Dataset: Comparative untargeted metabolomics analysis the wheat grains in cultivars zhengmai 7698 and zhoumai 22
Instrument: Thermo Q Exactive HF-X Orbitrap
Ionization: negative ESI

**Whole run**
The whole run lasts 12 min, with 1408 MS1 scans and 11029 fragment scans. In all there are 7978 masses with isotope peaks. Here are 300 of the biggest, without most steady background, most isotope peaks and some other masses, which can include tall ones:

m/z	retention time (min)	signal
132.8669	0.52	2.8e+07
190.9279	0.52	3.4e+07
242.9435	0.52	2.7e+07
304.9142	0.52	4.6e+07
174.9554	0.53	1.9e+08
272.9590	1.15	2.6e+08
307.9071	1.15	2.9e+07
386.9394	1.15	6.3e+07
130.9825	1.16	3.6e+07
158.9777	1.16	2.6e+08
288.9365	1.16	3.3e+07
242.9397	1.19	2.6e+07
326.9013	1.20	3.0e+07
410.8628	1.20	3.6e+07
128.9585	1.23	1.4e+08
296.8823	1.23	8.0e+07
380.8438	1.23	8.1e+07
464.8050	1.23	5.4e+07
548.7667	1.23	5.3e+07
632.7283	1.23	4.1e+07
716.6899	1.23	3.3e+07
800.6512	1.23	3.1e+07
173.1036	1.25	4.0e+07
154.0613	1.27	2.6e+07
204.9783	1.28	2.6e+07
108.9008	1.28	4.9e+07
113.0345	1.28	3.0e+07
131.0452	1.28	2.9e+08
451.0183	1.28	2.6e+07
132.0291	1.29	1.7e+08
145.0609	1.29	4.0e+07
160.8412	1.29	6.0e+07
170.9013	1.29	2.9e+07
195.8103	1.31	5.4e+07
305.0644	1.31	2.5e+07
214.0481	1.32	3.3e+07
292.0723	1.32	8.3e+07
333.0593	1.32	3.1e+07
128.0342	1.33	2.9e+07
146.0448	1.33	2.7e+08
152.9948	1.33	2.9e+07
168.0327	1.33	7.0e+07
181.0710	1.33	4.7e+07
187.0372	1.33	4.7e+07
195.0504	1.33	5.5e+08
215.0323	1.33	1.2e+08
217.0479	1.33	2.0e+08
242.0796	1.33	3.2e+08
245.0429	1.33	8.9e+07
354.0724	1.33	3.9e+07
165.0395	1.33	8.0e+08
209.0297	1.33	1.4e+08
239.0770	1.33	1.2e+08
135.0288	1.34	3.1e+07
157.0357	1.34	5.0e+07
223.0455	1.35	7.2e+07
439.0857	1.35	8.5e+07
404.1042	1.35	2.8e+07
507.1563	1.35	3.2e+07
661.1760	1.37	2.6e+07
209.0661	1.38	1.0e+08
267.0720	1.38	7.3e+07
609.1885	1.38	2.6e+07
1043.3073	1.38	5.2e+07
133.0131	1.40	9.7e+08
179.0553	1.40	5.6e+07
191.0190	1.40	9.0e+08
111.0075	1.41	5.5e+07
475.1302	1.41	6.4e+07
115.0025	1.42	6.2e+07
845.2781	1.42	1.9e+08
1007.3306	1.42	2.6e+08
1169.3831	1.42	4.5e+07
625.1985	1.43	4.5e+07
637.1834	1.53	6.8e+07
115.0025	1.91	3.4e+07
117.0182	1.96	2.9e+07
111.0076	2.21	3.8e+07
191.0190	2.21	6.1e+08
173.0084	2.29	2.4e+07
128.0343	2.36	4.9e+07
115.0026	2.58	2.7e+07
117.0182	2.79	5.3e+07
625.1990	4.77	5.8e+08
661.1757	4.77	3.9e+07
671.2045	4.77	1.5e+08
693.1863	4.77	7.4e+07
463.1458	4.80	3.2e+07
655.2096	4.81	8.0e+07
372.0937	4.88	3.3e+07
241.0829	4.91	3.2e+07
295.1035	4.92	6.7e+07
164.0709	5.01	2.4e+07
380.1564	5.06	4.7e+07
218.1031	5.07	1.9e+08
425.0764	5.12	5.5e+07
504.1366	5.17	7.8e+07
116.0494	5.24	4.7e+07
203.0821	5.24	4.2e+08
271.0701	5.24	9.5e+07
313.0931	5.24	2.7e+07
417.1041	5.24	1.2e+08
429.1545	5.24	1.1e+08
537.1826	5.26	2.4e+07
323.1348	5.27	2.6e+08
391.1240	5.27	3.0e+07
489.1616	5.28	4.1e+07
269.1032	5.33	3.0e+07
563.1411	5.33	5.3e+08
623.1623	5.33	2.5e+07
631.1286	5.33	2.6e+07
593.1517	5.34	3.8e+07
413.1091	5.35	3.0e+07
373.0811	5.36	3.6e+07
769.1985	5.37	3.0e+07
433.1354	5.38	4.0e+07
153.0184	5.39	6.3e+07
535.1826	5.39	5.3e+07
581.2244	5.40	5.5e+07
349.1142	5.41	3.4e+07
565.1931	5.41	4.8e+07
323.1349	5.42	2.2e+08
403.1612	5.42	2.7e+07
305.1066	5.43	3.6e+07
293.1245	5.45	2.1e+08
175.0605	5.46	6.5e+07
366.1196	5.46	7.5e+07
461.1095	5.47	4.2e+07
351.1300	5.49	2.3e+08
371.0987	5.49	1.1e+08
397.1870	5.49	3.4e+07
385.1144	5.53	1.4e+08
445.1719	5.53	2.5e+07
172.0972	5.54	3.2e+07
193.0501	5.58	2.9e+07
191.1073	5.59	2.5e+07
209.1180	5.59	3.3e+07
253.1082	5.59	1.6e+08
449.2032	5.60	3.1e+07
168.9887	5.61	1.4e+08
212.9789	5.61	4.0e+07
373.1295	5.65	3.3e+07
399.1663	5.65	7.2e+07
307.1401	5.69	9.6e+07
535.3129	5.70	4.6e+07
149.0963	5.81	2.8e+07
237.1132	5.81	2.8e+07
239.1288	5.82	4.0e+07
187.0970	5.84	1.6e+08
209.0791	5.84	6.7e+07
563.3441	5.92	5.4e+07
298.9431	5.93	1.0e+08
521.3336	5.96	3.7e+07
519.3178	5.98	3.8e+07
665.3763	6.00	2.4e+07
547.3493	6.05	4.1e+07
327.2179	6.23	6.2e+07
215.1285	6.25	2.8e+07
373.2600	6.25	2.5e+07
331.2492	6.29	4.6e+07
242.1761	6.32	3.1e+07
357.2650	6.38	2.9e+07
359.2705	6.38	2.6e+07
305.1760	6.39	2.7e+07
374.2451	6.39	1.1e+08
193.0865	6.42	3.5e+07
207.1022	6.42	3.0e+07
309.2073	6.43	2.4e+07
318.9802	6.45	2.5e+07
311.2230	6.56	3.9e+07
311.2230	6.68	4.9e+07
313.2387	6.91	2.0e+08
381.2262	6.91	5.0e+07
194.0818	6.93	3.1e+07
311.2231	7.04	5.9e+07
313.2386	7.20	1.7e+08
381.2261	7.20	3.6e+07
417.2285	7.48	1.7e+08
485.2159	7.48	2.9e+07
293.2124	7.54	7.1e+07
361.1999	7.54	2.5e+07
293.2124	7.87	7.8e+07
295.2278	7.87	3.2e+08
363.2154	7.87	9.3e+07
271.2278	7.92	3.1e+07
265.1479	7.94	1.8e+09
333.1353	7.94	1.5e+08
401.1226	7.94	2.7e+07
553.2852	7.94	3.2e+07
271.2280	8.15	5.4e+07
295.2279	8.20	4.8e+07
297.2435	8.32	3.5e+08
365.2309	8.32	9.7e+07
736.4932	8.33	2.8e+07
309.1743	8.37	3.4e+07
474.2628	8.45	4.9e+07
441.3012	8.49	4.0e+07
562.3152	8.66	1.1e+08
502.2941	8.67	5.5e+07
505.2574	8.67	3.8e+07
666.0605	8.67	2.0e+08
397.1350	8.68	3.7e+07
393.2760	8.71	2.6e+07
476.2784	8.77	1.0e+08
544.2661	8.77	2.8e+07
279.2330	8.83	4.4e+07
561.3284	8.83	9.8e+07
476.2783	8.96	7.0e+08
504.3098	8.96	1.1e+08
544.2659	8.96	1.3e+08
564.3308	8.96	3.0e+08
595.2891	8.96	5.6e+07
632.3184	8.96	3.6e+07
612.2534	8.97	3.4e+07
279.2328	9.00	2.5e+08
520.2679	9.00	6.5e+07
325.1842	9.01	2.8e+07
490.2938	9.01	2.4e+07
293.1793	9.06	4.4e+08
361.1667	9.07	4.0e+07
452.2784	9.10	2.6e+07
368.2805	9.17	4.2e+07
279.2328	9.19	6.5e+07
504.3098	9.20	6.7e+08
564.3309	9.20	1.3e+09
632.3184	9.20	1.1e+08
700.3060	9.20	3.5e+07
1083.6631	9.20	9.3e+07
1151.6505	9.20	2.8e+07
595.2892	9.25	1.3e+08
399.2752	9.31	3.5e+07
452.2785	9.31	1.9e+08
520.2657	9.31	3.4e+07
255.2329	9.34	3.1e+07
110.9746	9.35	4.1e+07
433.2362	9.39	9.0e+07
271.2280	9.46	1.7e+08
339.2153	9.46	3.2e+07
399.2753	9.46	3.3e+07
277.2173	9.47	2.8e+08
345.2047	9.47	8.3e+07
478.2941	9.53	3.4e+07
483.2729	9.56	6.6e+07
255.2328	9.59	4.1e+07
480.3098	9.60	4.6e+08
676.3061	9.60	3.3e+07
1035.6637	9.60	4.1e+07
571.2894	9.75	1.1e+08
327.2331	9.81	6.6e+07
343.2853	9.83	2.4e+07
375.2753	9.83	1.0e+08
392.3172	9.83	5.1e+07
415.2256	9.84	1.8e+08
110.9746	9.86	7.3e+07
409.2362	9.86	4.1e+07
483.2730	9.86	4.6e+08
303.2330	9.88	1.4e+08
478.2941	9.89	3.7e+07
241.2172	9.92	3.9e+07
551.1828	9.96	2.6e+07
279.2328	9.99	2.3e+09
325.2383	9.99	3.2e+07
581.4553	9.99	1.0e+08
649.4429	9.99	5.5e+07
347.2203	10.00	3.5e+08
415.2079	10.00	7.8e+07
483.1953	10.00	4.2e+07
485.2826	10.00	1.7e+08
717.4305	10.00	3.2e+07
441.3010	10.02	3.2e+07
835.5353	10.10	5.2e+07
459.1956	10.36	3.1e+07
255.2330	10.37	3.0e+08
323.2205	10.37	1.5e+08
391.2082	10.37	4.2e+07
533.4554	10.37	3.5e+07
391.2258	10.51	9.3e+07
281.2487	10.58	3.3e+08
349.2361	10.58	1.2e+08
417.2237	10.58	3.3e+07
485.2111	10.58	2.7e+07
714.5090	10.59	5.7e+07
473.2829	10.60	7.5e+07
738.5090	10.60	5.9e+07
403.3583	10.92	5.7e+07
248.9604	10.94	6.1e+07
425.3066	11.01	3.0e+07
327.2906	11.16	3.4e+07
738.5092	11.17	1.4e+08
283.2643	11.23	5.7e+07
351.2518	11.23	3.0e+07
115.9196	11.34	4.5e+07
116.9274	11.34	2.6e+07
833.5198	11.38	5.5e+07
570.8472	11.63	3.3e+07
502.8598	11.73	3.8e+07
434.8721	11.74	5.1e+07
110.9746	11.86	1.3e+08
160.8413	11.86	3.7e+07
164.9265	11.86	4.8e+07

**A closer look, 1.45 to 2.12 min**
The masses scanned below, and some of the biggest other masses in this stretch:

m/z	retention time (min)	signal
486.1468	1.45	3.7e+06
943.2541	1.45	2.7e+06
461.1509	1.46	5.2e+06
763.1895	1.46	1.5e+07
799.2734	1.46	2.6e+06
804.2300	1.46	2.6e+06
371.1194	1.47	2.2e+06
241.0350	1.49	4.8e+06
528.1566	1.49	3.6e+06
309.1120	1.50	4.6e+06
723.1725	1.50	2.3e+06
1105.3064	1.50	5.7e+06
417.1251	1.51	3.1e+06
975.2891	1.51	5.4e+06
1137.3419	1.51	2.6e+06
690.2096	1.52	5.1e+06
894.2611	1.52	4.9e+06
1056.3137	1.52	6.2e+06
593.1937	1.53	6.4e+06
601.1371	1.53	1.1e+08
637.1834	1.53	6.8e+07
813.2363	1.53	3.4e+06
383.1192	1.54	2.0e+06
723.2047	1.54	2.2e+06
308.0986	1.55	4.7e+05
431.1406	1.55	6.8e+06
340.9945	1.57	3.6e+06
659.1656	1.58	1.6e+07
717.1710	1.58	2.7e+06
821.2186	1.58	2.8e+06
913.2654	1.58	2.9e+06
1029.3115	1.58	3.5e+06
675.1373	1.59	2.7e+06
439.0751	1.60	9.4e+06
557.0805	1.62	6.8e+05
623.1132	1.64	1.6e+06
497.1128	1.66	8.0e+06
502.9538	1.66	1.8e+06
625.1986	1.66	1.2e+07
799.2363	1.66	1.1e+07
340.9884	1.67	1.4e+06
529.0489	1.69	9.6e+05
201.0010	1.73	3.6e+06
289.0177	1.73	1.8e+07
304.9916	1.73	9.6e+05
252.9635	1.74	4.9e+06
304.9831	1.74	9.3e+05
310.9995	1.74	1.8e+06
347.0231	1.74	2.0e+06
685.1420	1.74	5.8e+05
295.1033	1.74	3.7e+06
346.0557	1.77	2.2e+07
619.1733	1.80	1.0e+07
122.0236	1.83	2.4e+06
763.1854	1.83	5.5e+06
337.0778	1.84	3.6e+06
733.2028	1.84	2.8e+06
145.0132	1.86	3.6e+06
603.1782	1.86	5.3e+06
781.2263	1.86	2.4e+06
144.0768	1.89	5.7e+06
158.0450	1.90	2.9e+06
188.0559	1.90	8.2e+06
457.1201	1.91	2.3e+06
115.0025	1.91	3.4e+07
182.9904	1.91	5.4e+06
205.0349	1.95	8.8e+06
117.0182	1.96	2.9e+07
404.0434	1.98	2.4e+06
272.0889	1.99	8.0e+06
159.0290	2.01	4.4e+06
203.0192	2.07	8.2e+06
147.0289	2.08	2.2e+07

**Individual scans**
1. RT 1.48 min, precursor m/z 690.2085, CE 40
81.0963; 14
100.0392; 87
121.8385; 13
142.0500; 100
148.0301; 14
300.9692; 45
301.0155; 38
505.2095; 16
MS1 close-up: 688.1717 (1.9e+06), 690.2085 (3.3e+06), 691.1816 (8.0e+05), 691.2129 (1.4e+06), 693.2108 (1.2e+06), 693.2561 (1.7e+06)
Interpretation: No confident match or formula.

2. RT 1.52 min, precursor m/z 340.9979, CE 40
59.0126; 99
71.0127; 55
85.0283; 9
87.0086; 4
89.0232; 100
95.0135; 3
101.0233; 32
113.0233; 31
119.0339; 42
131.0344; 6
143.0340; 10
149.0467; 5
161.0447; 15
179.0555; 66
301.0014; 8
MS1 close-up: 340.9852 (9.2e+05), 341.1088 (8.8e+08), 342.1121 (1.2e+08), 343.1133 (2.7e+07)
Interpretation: Unassigned. The spectrum may be mixed.

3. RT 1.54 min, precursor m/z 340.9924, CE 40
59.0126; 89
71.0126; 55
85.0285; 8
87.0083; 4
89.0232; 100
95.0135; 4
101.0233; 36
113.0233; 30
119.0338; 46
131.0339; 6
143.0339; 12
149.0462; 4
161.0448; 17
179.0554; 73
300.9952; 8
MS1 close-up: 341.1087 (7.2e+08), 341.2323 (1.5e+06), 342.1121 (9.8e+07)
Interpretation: Unknown. The spectrum may be mixed.

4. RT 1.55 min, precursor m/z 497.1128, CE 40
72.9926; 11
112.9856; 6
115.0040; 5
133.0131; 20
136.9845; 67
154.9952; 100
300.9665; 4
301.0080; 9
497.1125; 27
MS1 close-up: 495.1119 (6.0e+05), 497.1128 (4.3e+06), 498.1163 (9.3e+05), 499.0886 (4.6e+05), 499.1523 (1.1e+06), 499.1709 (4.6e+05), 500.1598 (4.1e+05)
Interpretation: Tentative composition C16H26NaO16-. Another ion of the same compound would help confirm this. Estimated probability 0.69.
Assigned peaks: 72.9926: C2HO3-; 112.9856: C2H2NaO4-; 133.0131: C4H5O5-; 136.9845: C4H2NaO4-; 154.9952: C4H4NaO5-; 497.1125: precursor

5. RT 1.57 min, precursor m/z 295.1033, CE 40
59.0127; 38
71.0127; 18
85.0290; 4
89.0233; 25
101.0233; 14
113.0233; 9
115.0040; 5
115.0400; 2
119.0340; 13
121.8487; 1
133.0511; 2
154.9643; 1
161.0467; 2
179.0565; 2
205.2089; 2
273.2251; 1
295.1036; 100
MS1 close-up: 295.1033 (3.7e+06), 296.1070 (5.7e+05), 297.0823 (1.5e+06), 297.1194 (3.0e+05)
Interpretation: Unknown.

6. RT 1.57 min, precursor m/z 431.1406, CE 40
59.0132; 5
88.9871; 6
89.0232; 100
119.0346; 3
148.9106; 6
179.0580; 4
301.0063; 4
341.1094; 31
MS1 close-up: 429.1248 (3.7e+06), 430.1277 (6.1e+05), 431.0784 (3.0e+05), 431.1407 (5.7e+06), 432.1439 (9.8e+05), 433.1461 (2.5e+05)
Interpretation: Tentative composition C15H27O14-. Estimated probability 0.77.
Assigned peaks: 59.0132: C2H3O2-; 88.9871: C2HO4-; 89.0232: C3H5O3-

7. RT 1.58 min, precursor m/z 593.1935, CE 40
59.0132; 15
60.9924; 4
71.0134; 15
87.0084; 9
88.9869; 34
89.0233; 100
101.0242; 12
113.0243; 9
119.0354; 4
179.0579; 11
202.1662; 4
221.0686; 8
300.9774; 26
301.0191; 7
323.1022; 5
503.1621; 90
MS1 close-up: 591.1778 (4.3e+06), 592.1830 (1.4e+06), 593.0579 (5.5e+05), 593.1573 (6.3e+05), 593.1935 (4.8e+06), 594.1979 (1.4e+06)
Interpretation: Tentative composition C21H37O19-. Estimated probability 0.77.
Assigned peaks: 59.0132: C2H3O2-; 60.9924: CHO3-; 71.0134: C3H3O2-; 87.0084: C3H3O3-; 88.9869: C2HO4-; 89.0233: C3H5O3-; 101.0242: C4H5O3-; 113.0243: C5H5O3-

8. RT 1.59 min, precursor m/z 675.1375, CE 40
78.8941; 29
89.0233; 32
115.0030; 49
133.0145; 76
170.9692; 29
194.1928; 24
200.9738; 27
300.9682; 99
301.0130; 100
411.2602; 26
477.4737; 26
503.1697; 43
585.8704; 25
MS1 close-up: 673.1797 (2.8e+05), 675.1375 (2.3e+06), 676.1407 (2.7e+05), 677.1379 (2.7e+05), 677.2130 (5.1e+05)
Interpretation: No confident match or formula.

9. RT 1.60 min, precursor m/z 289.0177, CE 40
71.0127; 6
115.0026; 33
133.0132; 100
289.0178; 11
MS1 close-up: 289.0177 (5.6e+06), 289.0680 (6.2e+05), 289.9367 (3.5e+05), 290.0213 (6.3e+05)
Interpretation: Tentative composition C10H9O10-. Estimated probability 0.56.
Structure candidates for C10H10O10 [M-H]-, most likely first: 0.10 O=CCC1(O)CC(=O)OC(C(=O)O)CC(=O)OOC1=O; 0.04 1,4,7,10,13-pentaoxacyclopentadecane-2,5,8,11,14-pentone, O=C1COC(=O)COC(=O)COC(=O)COC(=O)CO1; 0.86 something else
Assigned peaks: 71.0127: C3H3O2-; 115.0026: C4H3O4- (C6H6O6 lost); 133.0132: C4H5O5- (C6H4O5 lost); 289.0178: precursor

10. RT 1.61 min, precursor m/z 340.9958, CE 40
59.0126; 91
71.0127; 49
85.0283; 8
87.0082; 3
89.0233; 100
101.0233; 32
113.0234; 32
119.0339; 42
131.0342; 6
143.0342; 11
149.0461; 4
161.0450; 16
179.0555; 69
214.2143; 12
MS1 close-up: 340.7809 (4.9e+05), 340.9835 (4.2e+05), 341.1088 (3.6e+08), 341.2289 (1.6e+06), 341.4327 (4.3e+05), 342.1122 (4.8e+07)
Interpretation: Not annotated. The spectrum may be mixed.

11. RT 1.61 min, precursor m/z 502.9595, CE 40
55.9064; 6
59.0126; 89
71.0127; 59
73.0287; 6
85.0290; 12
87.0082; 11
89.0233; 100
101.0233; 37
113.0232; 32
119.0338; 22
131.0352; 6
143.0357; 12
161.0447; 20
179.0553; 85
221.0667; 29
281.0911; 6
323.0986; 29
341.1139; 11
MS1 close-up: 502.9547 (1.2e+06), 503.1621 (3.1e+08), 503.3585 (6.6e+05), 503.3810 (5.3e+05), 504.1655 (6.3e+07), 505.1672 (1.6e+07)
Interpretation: No confident match or formula. The spectrum may be mixed.

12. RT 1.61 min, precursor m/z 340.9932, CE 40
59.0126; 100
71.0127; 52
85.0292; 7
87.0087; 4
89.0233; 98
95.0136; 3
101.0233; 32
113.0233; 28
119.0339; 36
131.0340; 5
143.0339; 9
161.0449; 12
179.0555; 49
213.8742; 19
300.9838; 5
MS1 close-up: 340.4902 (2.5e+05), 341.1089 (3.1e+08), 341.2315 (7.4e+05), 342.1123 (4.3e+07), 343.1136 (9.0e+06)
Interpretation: No annotation. The spectrum may be mixed.

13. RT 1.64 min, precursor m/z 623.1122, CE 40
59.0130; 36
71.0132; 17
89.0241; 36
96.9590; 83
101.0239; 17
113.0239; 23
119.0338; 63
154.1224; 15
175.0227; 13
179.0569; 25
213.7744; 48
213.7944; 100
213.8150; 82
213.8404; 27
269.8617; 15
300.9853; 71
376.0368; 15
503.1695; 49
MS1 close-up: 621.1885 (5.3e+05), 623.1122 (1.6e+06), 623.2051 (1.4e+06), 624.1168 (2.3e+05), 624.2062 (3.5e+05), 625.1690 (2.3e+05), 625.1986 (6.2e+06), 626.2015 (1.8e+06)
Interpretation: No annotation.

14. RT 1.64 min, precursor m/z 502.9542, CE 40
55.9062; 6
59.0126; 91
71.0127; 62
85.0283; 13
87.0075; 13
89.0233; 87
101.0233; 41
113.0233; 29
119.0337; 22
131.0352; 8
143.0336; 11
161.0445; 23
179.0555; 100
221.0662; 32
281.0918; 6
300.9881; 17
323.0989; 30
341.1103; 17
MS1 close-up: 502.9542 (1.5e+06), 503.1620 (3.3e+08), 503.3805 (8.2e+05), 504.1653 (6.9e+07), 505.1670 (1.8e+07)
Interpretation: Unassigned. The spectrum may be mixed.

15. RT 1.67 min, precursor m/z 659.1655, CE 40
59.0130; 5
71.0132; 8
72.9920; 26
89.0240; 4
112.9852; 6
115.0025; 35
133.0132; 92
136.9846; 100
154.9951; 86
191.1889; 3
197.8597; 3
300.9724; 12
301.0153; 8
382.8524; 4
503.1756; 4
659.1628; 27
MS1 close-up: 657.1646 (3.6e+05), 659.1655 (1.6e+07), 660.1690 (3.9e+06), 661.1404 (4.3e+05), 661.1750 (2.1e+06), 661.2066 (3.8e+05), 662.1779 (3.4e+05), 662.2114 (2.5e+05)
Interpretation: Tentative composition C22H36NaO21-. Another ion of the same compound would help confirm this. Estimated probability 0.63.
Assigned peaks: 59.0130: C2H3O2-; 71.0132: C3H3O2-; 72.9920: C2HO3-; 112.9852: C2H2NaO4-; 115.0025: C4H3O4-; 133.0132: C4H5O5-; 136.9846: C4H2NaO4-; 154.9951: C4H4NaO5-; 301.0153: C9H10NaO10-; 659.1628: precursor

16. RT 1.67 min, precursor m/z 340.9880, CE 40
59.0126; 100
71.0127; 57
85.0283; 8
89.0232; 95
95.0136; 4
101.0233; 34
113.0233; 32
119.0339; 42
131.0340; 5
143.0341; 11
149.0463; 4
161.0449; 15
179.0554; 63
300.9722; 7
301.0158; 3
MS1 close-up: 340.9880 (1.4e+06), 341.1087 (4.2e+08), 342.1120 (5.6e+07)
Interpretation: Not annotated. The spectrum may be mixed.

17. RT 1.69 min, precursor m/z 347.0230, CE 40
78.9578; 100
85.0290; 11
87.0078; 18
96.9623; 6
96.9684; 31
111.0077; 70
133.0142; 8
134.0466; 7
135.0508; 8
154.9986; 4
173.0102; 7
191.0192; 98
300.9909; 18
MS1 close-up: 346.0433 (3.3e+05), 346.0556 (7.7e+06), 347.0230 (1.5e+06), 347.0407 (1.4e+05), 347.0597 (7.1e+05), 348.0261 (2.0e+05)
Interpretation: Likely magnesium adduct ion: MgC8H16O11Cl-. Estimated probability 0.50.

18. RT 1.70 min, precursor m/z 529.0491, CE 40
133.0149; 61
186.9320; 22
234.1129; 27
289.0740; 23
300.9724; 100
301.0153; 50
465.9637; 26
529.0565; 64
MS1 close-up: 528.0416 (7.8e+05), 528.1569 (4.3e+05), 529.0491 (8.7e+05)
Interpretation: No annotation.

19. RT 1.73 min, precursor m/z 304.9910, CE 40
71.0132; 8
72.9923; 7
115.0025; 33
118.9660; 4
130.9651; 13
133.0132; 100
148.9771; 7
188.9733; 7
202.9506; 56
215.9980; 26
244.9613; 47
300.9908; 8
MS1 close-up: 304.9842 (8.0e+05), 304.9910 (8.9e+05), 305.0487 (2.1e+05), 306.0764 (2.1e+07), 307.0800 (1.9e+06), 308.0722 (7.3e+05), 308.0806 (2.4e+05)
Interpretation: Unassigned. The spectrum may be mixed.

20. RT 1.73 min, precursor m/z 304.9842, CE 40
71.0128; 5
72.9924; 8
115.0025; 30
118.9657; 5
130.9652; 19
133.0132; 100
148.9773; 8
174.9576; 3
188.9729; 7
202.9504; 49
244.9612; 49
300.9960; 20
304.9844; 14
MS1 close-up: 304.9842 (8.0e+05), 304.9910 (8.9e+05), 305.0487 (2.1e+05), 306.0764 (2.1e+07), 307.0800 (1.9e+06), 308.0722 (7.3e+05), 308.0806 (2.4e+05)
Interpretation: Neutral losses: C2H4O2 to 244.9612. The spectrum may be mixed.

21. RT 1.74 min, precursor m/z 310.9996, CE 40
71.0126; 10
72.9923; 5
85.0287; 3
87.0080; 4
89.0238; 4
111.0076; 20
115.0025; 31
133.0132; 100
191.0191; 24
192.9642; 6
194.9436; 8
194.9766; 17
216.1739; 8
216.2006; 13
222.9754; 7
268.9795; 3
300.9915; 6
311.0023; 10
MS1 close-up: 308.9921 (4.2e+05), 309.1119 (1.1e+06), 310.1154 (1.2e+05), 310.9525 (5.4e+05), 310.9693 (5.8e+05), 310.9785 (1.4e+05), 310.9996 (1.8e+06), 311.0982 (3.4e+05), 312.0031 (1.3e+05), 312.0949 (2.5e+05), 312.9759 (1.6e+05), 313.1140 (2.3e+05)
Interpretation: No annotation.

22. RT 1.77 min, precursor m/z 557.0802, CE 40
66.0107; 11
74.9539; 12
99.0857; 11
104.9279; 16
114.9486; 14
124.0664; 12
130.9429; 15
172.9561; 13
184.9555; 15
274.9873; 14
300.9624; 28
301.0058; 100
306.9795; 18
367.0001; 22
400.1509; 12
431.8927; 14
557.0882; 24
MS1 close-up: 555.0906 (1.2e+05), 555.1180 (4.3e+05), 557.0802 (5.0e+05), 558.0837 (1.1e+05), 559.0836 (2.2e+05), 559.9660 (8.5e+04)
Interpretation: Likely inorganic or metal-containing ion. A better scan would help confirm this. Estimated probability 0.78.

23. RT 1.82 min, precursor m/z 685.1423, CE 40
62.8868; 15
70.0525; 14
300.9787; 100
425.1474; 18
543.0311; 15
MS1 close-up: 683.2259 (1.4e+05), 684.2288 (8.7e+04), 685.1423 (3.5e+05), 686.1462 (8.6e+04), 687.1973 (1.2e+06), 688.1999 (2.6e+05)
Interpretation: Tentative composition C32H29O17-. A better scan would help confirm this. Some main peaks are unassigned, so the spectrum may be mixed.

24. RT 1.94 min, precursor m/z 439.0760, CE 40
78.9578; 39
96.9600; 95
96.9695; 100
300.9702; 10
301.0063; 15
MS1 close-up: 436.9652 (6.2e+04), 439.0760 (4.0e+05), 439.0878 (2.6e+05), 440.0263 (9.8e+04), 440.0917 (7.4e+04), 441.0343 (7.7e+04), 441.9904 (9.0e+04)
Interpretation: Likely inorganic or metal-containing ion. A better scan would help confirm this. Estimated probability 0.78.

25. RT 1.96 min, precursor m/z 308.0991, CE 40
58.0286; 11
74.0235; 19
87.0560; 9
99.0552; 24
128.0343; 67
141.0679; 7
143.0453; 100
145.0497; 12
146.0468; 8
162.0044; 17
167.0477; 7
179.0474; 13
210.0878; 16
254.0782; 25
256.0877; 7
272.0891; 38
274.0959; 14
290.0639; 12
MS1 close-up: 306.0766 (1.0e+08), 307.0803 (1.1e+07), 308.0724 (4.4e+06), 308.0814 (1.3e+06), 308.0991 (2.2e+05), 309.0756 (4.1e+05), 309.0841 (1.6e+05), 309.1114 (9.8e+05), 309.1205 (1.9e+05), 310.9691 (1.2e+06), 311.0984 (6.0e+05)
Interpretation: Tentative composition C11H18NO9-. Another ion of the same compound would help confirm this. The spectrum may be mixed.

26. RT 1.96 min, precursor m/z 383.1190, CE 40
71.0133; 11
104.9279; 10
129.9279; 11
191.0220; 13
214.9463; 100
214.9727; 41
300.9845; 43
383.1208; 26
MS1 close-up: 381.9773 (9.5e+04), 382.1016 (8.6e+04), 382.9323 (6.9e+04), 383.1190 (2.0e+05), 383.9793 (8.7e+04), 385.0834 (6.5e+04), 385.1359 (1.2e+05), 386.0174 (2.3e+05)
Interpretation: Tentative composition C14H23O12-. A better scan would help confirm this. Some main peaks are unassigned, so the spectrum may be mixed.

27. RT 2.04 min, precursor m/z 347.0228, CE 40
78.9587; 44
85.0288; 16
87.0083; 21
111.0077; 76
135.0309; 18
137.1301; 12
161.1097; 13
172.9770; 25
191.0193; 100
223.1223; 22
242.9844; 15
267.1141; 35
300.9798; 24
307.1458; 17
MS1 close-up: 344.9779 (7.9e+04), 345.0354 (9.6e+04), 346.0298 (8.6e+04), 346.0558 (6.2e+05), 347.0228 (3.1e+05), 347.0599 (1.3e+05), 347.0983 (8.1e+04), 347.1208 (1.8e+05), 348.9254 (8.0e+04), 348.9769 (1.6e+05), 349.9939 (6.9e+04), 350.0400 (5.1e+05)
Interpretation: No confident match or formula. The spectrum may be mixed.

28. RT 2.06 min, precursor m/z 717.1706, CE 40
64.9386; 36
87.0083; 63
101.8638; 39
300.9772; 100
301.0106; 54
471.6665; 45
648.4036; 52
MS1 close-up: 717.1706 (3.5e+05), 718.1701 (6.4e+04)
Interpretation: Tentative composition C24H36F3O21-. Another ion of the same compound would help confirm this. Estimated probability 0.77.
Assigned peaks: 87.0083: C3H3O3-

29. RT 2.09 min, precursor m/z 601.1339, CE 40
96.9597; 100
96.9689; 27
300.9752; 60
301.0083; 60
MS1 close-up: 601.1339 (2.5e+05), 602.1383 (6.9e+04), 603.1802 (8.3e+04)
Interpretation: Likely inorganic or metal-containing ion. Estimated probability 0.80.

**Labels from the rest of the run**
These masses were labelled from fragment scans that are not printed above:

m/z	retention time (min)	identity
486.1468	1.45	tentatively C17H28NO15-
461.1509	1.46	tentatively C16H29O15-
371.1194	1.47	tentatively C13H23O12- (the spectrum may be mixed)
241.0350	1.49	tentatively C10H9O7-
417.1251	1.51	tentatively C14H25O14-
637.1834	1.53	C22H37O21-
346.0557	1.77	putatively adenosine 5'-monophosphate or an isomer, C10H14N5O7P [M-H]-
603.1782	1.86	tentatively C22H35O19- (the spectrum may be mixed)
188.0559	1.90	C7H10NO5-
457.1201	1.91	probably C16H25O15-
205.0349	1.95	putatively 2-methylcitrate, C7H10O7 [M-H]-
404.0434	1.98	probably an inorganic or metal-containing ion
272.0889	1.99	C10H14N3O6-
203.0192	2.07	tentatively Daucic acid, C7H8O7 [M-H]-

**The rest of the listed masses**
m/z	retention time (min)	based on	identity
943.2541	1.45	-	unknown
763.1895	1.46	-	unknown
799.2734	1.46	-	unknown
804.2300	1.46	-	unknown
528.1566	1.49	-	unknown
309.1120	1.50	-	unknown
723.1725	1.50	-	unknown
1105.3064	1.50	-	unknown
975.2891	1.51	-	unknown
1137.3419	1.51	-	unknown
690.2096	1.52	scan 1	unknown
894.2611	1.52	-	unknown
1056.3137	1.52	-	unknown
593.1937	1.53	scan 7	tentatively C21H37O19-
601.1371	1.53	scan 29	probably an inorganic or metal-containing ion
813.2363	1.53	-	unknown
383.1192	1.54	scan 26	tentatively C14H23O12- (the spectrum may be mixed)
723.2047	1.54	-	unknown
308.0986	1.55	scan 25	tentatively C11H18NO9- (the spectrum may be mixed)
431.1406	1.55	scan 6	tentatively C15H27O14-
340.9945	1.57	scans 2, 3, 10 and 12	unknown
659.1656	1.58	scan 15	tentatively C22H36NaO21-
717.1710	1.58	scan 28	tentatively C24H36F3O21-
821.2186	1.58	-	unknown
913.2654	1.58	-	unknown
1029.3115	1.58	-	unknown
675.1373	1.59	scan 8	unknown
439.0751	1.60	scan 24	probably an inorganic or metal-containing ion
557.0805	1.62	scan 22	probably an inorganic or metal-containing ion
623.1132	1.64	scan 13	unknown
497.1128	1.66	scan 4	tentatively C16H26NaO16-
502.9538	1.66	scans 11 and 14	unknown
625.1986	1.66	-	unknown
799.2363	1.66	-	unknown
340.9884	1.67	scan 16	unknown
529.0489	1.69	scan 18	unknown
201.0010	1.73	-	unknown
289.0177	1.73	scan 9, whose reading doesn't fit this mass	unknown
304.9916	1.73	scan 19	unknown
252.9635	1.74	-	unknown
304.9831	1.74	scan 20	unknown
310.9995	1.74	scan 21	unknown
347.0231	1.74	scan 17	probably a magnesium adduct ion
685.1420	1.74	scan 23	tentatively C32H29O17- (the spectrum may be mixed)
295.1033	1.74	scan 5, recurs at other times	unknown (perhaps background, or a peak's tail)
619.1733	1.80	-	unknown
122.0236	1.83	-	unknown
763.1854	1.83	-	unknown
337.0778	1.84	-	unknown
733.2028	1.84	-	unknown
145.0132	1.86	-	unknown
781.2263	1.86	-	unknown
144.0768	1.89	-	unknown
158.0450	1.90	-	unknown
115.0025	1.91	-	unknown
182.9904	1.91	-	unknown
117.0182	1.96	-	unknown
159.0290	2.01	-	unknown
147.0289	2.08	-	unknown